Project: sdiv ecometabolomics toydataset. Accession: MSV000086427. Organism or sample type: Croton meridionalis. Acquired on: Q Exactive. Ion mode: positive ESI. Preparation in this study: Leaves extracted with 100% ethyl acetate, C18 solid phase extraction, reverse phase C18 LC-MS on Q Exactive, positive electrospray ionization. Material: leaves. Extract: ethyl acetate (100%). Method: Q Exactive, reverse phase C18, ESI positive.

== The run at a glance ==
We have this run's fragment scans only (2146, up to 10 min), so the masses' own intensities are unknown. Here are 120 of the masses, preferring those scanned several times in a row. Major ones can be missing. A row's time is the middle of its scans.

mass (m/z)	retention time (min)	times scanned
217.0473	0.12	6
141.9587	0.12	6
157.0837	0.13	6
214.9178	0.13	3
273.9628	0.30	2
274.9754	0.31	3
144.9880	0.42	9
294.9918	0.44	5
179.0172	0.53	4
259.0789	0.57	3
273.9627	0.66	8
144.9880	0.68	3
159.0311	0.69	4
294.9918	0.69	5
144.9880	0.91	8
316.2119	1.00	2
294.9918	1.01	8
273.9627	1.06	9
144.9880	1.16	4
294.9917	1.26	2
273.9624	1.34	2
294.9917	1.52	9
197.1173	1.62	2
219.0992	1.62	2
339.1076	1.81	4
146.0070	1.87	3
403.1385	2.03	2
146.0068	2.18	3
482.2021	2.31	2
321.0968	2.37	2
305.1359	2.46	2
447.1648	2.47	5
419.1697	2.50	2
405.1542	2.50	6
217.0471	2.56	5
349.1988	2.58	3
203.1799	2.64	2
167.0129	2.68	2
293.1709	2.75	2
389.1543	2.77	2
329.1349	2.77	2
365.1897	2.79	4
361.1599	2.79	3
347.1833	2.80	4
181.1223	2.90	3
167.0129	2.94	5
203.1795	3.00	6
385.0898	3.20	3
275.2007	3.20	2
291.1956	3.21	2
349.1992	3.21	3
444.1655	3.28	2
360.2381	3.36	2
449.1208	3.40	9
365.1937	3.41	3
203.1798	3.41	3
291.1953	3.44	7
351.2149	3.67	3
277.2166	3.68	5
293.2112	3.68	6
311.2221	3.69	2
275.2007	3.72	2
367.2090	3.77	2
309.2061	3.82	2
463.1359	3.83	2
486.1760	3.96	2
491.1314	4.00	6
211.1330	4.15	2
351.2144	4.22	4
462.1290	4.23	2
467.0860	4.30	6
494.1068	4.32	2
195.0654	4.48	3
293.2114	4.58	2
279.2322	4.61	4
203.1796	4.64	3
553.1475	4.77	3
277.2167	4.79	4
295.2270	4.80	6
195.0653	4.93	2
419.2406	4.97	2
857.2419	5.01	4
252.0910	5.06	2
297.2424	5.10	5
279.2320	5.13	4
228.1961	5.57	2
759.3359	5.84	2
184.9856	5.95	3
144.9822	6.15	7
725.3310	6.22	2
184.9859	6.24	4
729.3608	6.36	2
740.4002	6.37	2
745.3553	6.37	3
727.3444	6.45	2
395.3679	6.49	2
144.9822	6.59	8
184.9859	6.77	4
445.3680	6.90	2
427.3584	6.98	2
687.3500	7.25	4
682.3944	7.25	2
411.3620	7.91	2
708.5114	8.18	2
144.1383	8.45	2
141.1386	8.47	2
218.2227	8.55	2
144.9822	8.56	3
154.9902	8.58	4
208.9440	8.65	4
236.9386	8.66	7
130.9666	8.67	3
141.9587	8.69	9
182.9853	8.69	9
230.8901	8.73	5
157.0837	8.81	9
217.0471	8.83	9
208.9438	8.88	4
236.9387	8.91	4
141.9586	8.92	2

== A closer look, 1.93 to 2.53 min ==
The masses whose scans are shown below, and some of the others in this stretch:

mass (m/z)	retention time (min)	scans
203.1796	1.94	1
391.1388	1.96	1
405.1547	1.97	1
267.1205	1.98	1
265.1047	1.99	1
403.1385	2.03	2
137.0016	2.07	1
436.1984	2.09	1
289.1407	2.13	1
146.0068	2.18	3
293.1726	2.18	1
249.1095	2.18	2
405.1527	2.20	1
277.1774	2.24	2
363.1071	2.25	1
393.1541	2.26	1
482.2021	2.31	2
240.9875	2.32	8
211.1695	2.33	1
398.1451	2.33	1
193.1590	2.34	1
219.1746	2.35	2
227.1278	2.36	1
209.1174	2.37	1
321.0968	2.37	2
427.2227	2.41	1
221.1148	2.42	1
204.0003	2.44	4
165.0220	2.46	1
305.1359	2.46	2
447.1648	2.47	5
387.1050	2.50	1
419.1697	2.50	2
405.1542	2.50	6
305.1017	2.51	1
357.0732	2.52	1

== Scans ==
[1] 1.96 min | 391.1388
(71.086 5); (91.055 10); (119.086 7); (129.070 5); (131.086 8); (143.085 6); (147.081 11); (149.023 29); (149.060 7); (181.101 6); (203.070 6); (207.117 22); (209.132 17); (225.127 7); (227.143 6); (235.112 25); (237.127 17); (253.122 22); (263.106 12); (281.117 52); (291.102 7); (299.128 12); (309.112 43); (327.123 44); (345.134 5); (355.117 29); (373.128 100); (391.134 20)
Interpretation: Ion C20H23O8+, likely [M+H]+ of C20H22O8; structure open. (p = 0.92).
Structure candidates for C20H22O8 [M+H]+, most likely first:
  0.10 O=C(O)C1C(C(=O)O)C2C3CC(C4C5CC(C34)C3C(C(=O)O)C(C(=O)O)C53)C12
  0.90 other
Peak formulas, by exact mass:
  71.086: C5H11+
  91.055: C7H7+
  119.086: C9H11+
  129.070: C10H9+
  131.086: C10H11+
  143.085: C11H11+
  147.081: C10H11O+
  149.023: C8H5O3+
  149.060: C9H9O2+
  181.101: C14H13+
  203.070: C12H11O3+
  207.117: C16H15+
  209.132: C16H17+
  225.127: C16H17O+
  227.143: C16H19O+
  235.112: C17H15O+
  237.127: C17H17O+
  253.122: C17H17O2+
  263.106: C18H15O2+
  281.117: C18H17O3+
  291.102: C19H15O3+
  299.128: C18H19O4+
  309.112: C19H17O4+
  327.123: C19H19O5+
  345.134: C19H21O6+
  373.128: C20H21O7+

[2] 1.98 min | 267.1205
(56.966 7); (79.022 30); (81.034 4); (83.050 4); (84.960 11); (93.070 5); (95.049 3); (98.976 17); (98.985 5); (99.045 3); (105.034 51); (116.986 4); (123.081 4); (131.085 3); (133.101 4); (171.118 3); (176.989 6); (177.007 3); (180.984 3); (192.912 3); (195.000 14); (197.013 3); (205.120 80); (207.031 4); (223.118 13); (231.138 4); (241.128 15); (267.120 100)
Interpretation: Ion C12H20NaO5+, likely [M+Na]+ of C12H20O5; structure open. This ion alone may not settle the call. (p = 0.88).
Peak formulas, by exact mass:
  81.034: C5H5O+
  83.050: C5H7O+
  93.070: C7H9+
  95.049: C6H7O+
  99.045: C5H7O2+
  105.034: C7H5O+
  123.081: C8H11O+
  133.101: C10H13+
  205.120: C11H18NaO2+
  267.120: precursor

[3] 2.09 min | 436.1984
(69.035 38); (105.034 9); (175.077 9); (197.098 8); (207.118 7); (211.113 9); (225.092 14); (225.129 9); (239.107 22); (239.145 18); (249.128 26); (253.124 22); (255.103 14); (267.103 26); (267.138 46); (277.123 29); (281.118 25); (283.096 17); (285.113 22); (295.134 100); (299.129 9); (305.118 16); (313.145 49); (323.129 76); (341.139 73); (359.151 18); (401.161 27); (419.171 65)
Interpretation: Ion C22H30NO8+, likely [M+NH4]+ of C22H26O8; structure open. (p = 0.78).
Peak formulas, by exact mass:
  69.035: C4H5O+
  105.034: C7H5O+
  175.077: C11H11O2+
  197.098: C14H13O+
  207.118: C16H15+
  211.113: C15H15O+
  225.092: C15H13O2+
  225.129: C16H17O+
  239.107: C16H15O2+
  239.145: C17H19O+
  253.124: C17H17O2+
  255.103: C16H15O3+
  267.138: C18H19O2+
  277.123: C19H17O2+
  285.113: C17H17O4+
  295.134: C19H19O3+
  299.129: C18H19O4+
  305.118: C20H17O3+
  313.145: C19H21O4+
  323.129: C20H19O4+
  341.139: C20H21O5+
  359.151: C20H23O6+
  401.161: C22H25O7+
  419.171: C22H27O8+

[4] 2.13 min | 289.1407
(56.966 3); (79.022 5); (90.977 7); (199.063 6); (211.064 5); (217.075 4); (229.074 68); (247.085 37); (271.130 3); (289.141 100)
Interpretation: Composition C15H22NaO4+; not identified further. A better scan would help confirm this. Some main peaks are unassigned, so the spectrum may be mixed.

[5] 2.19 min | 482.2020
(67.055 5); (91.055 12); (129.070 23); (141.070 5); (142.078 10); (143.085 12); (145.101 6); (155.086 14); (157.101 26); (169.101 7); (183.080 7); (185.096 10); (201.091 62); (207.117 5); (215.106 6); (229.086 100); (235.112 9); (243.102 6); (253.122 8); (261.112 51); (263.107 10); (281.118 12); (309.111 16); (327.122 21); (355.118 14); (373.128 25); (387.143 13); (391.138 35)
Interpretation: Neutral losses: C3H9NO2 to 391.138. Small ions: 169.101 C13H13+, 157.101 C12H13+, 155.086 C12H11+, 145.101 C11H13+, 143.085 C11H11+, 141.070 C11H9+, 129.070 C10H9+, 91.055 C7H7+, 67.055 C5H7+. Formula: undetermined. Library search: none.

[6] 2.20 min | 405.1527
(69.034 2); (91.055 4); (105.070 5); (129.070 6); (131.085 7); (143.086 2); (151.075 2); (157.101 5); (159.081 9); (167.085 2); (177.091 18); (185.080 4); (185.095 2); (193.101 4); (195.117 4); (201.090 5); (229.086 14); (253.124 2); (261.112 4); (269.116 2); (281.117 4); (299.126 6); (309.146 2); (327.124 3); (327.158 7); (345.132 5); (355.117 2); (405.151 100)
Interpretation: Ion formula probably C19H26NaO8+. (p = 0.56).
Peak formulas, by exact mass:
  69.034: C4H5O+
  91.055: C7H7+
  105.070: C8H9+
  129.070: C10H9+
  131.085: C10H11+
  143.086: C11H11+
  151.075: C9H11O2+
  157.101: C12H13+
  159.081: C11H11O+
  177.091: C11H13O2+
  185.080: C7H14NaO4+
  185.095: C11H14NaO+
  193.101: C15H13+
  195.117: C15H15+
  201.090: C11H14NaO2+
  229.086: C14H13O3+
  253.124: C17H17O2+
  269.116: C15H18NaO3+
  299.126: C16H20NaO4+
  309.146: C18H22NaO3+
  327.124: C19H19O5+
  327.158: C18H24NaO4+
  345.132: C17H22NaO6+
  405.151: precursor

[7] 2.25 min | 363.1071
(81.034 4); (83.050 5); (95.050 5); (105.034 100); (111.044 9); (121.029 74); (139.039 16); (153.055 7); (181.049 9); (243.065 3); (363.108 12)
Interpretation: Ion formula probably C18H19O8+. (p = 0.74).
Structure candidates for C18H18O8 [M+H]+, most likely first:
  0.43 Crotepoxide, CC(=O)OC1C2OC2C2OC2(COC(=O)c2ccccc2)C1OC(C)=O
  0.11 CC(=O)OC1C=CC(=O)OC1C(COC(=O)c1ccccc1)OC(C)=O
  0.46 other
Peak formulas, by exact mass:
  83.050: C5H7O+
  95.050: C6H7O+
  105.034: C7H5O+
  111.044: C6H7O2+
  121.029: C7H5O2+
  139.039: C7H7O3+
  153.055: C8H9O3+
  181.049: C9H9O4+
  363.108: precursor

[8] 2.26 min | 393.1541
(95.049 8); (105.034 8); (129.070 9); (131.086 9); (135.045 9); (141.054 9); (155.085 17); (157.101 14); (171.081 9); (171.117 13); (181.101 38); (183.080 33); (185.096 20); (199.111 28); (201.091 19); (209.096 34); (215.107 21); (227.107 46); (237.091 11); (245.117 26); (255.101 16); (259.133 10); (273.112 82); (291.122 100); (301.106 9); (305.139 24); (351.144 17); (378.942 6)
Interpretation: Ion C20H25O8+, likely [M+H]+ of C20H24O8; structure open. (p = 0.82).
Peak formulas, by exact mass:
  95.049: C6H7O+
  105.034: C7H5O+
  129.070: C10H9+
  131.086: C10H11+
  135.045: C8H7O2+
  141.054: C7H9O3+
  157.101: C12H13+
  171.081: C12H11O+
  171.117: C13H15+
  181.101: C14H13+
  185.096: C13H13O+
  201.091: C13H13O2+
  215.107: C14H15O2+
  227.107: C15H15O2+
  245.117: C15H17O3+
  255.101: C16H15O3+
  259.133: C16H19O3+
  273.112: C16H17O4+
  291.122: C16H19O5+
  305.139: C17H21O5+
  351.144: C18H23O7+

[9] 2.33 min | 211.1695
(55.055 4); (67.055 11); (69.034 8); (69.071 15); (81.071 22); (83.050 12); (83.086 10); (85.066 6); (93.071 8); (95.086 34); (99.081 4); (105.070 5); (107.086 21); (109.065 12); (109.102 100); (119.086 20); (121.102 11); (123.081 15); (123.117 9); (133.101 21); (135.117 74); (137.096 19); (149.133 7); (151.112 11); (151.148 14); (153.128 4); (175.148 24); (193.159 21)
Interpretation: Composition C13H23O2+; not identified further. (p = 1.00).
Peak formulas, by exact mass:
  55.055: C4H7+
  67.055: C5H7+
  69.034: C4H5O+
  69.071: C5H9+
  81.071: C6H9+
  83.050: C5H7O+
  83.086: C6H11+
  85.066: C5H9O+
  93.071: C7H9+
  95.086: C7H11+
  99.081: C6H11O+
  105.070: C8H9+
  107.086: C8H11+
  109.065: C7H9O+
  109.102: C8H13+
  121.102: C9H13+
  123.081: C8H11O+
  123.117: C9H15+
  133.101: C10H13+
  135.117: C10H15+
  137.096: C9H13O+
  149.133: C11H17+
  151.112: C10H15O+
  151.148: C11H19+
  153.128: C10H17O+
  175.148: C13H19+
  193.159: C13H21O+

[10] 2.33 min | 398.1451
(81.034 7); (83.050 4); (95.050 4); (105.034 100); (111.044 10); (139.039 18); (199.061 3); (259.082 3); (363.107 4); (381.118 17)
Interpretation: Ion C18H24NO9+, likely [M+NH4]+ of C18H20O9; structure open. (p = 0.99).
Structure candidates for C18H20O9 [M+NH4]+, most likely first:
  0.22 CC(=O)OC1C(O)C(O)C2OC2(COC(=O)c2ccccc2)C1OC(C)=O
  0.04 CC(=O)OC1C2OC2C(O)C(O)(COC(=O)c2ccccc2)C1OC(C)=O (in silico)
  0.03 COC(=O)C1OC2OC(C)OC2C(OC(=O)c2ccccc2)C1OC(C)=O
  0.71 other
Peak formulas, by exact mass:
  81.034: C5H5O+
  95.050: C6H7O+
  105.034: C7H5O+
  111.044: C6H7O2+
  139.039: C7H7O3+
  363.107: C18H19O8+
  381.118: C18H21O9+

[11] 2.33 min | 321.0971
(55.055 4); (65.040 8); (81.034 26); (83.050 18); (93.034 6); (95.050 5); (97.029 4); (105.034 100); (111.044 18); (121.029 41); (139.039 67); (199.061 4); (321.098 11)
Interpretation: Composition C16H17O7+; not identified further. (p = 1.00).
Structure candidates for C16H16O7 [M+H]+, most likely first:
  0.06 CC(=O)OC1C(O)C2OC2C2OC12COC(=O)c1ccccc1
  0.04 CC(=O)OC1C2OC2C2OC2(COC(=O)c2ccccc2)C1O
  0.90 other
Peak formulas, by exact mass:
  65.040: C5H5+
  81.034: C5H5O+
  83.050: C5H7O+
  93.034: C6H5O+
  95.050: C6H7O+
  105.034: C7H5O+
  111.044: C6H7O2+
  121.029: C7H5O2+
  139.039: C7H7O3+
  199.061: C9H11O5+
  321.098: precursor

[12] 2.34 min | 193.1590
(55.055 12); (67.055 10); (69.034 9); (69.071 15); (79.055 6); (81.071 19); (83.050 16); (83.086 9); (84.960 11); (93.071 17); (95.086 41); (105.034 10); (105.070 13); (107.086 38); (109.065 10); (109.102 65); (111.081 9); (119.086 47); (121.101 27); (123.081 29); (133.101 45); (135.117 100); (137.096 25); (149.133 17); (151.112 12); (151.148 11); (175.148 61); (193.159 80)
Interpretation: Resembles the [M+H-2H2O]+ spectrum of 12-Hydroxy lauric acid (O=C(O)CCCCCCCCCCCO, m/z 181.1587); the precursor differs by +C. Ion formula C13H21O+. Treat the relationship as a lead only.
Peak formulas, by exact mass:
  55.055: C4H7+
  67.055: C5H7+
  69.034: C4H5O+
  69.071: C5H9+
  79.055: C6H7+
  81.071: C6H9+
  83.050: C5H7O+
  83.086: C6H11+
  93.071: C7H9+
  95.086: C7H11+
  105.070: C8H9+
  107.086: C8H11+
  109.065: C7H9O+
  109.102: C8H13+
  111.081: C7H11O+
  119.086: C9H11+
  121.101: C9H13+
  123.081: C8H11O+
  133.101: C10H13+
  135.117: C10H15+
  137.096: C9H13O+
  149.133: C11H17+
  151.112: C10H15O+
  151.148: C11H19+
  175.148: C13H19+
  193.159: precursor

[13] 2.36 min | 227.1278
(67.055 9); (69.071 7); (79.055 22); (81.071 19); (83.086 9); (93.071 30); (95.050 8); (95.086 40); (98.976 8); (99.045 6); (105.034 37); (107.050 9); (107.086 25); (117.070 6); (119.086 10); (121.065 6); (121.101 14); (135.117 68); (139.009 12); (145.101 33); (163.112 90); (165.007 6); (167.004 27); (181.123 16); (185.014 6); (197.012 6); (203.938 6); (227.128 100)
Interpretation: Ion C12H19O4+, likely [M+H]+ of C12H18O4; structure open. (p = 0.88).
Peak formulas, by exact mass:
  67.055: C5H7+
  69.071: C5H9+
  79.055: C6H7+
  81.071: C6H9+
  83.086: C6H11+
  93.071: C7H9+
  95.050: C6H7O+
  95.086: C7H11+
  99.045: C5H7O2+
  105.034: C7H5O+
  107.050: C7H7O+
  107.086: C8H11+
  117.070: C9H9+
  119.086: C9H11+
  121.065: C8H9O+
  121.101: C9H13+
  135.117: C10H15+
  145.101: C11H13+
  163.112: C11H15O+
  181.123: C11H17O2+
  227.128: precursor

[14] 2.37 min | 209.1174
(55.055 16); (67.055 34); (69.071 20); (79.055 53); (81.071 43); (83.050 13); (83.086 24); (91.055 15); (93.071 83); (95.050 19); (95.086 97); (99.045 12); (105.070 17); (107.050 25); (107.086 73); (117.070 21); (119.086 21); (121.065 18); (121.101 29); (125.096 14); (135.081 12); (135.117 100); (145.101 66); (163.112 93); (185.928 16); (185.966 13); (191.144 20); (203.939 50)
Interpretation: Comes out with scan 13, and together they fit one molecule, C12H18O4, as [M+H]+ there and [M+H-H2O]+ here. The ion is then C12H17O3+.
Peak formulas, by exact mass:
  55.055: C4H7+
  67.055: C5H7+
  69.071: C5H9+
  79.055: C6H7+
  81.071: C6H9+
  83.050: C5H7O+
  91.055: C7H7+
  93.071: C7H9+
  95.050: C6H7O+
  95.086: C7H11+
  105.070: C8H9+
  107.050: C7H7O+
  107.086: C8H11+
  117.070: C9H9+
  119.086: C9H11+
  121.065: C8H9O+
  121.101: C9H13+
  135.081: C9H11O+
  135.117: C10H15+
  145.101: C11H13+
  163.112: C11H15O+

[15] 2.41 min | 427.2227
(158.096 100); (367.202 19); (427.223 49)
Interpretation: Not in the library, but it fragments like Vindoline (CCC12C=CCN3CCC4(c5ccc(OC)cc5N(C)C4C(O)(C(=O)OC)C1OC(C)=O)C32) offset by -30.0106 = -CH2O. Likely C24H30N2O5, observed as [M+H]+.
Peak formulas, by exact mass:
  158.096: C11H12N+
  367.202: C22H27N2O3+
  427.223: precursor

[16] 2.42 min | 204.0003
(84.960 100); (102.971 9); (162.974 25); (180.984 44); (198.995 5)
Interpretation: Likely inorganic or metal-containing ion. (p = 0.80)

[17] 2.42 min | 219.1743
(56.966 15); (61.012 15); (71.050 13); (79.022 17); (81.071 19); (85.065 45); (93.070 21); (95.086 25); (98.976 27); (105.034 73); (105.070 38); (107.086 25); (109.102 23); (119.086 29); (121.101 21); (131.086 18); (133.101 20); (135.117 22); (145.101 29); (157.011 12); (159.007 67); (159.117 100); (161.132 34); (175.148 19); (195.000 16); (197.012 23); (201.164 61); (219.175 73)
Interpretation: Composition C15H23O+; not identified further. (p = 1.00).
Peak formulas, by exact mass:
  71.050: C4H7O+
  81.071: C6H9+
  85.065: C5H9O+
  93.070: C7H9+
  95.086: C7H11+
  105.034: C7H5O+
  105.070: C8H9+
  107.086: C8H11+
  109.102: C8H13+
  119.086: C9H11+
  121.101: C9H13+
  131.086: C10H11+
  133.101: C10H13+
  135.117: C10H15+
  145.101: C11H13+
  159.117: C12H15+
  161.132: C12H17+
  175.148: C13H19+
  201.164: C15H21+
  219.175: precursor

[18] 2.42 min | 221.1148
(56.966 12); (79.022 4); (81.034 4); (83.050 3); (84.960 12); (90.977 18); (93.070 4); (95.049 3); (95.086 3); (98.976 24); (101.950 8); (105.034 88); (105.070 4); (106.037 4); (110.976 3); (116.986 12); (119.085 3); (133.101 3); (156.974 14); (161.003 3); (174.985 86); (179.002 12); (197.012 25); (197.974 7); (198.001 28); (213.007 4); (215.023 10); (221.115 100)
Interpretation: Composition C11H18NaO3+; not identified further. This ion alone may not settle the call. Some main peaks are unassigned, so the spectrum may be mixed.

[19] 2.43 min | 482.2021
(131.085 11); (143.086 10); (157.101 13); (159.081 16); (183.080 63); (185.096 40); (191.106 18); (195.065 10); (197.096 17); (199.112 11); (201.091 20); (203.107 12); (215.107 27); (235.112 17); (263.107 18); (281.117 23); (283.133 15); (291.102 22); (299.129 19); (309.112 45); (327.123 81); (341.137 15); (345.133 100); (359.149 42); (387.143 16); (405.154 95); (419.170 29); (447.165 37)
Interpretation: Neutral losses: H2O + NH3 to 447.165. Small ions: 157.101 C12H13+, 143.086 C11H11+, 131.085 C10H11+. Formula: undetermined. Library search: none.

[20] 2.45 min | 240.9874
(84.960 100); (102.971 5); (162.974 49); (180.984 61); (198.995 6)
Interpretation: Likely inorganic or metal-containing ion. (p = 0.80)

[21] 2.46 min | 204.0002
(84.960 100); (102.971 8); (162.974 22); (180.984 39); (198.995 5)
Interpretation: Likely inorganic or metal-containing ion. (p = 0.80)

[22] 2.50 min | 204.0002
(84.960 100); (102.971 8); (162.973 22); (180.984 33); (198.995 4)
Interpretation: Likely inorganic or metal-containing ion. (p = 0.80)

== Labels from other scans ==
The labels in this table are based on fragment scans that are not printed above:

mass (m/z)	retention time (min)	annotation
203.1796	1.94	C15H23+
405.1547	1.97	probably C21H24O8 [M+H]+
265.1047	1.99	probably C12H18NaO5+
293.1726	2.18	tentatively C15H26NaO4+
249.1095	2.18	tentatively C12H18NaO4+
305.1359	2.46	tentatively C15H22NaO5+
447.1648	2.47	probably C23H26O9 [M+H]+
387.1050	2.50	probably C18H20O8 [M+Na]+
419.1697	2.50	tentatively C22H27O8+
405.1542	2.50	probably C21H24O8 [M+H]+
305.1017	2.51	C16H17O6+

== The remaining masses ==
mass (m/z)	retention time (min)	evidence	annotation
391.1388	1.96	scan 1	probably C20H22O8 [M+H]+
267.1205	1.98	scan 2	probably C12H20O5 [M+Na]+
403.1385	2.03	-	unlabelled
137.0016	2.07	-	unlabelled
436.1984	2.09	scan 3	probably C22H26O8 [M+NH4]+
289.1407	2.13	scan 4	probably C15H22NaO4+ (the spectrum may be mixed)
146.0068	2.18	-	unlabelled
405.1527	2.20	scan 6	tentatively C19H26NaO8+
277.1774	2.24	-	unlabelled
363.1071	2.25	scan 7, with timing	probably [M+H-H2O]+ of the molecule that gives 398.1451 (C18H20O9)
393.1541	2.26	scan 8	probably C20H24O8 [M+H]+
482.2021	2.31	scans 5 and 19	unlabelled
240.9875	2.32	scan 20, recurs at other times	probably an inorganic or metal-containing ion (perhaps background, or a peak's tail)
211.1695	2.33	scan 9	C13H23O2+
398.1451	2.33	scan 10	probably C18H20O9 [M+NH4]+
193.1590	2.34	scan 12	C13H21O+
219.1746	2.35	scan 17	C15H23O+
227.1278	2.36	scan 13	probably C12H18O4 [M+H]+
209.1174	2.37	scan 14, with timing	probably [M+H-H2O]+ of the molecule that gives 227.1278 (C12H18O4)
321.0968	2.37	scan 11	C16H17O7+
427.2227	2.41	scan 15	probably C24H30N2O5 [M+H]+
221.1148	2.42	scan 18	probably C11H18NaO3+ (the spectrum may be mixed)
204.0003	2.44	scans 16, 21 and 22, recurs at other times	probably an inorganic or metal-containing ion (perhaps background, or a peak's tail)
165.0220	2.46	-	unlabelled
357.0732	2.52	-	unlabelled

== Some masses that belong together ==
- At 2.33 min, 2 masses probably come from one molecule, C18H20O9: 398.1451 [M+NH4]+ and 363.1071 [M+H-H2O]+.
- At 2.36 min, 2 masses probably come from one molecule, C12H18O4: 227.1278 [M+H]+ and 209.1174 [M+H-H2O]+.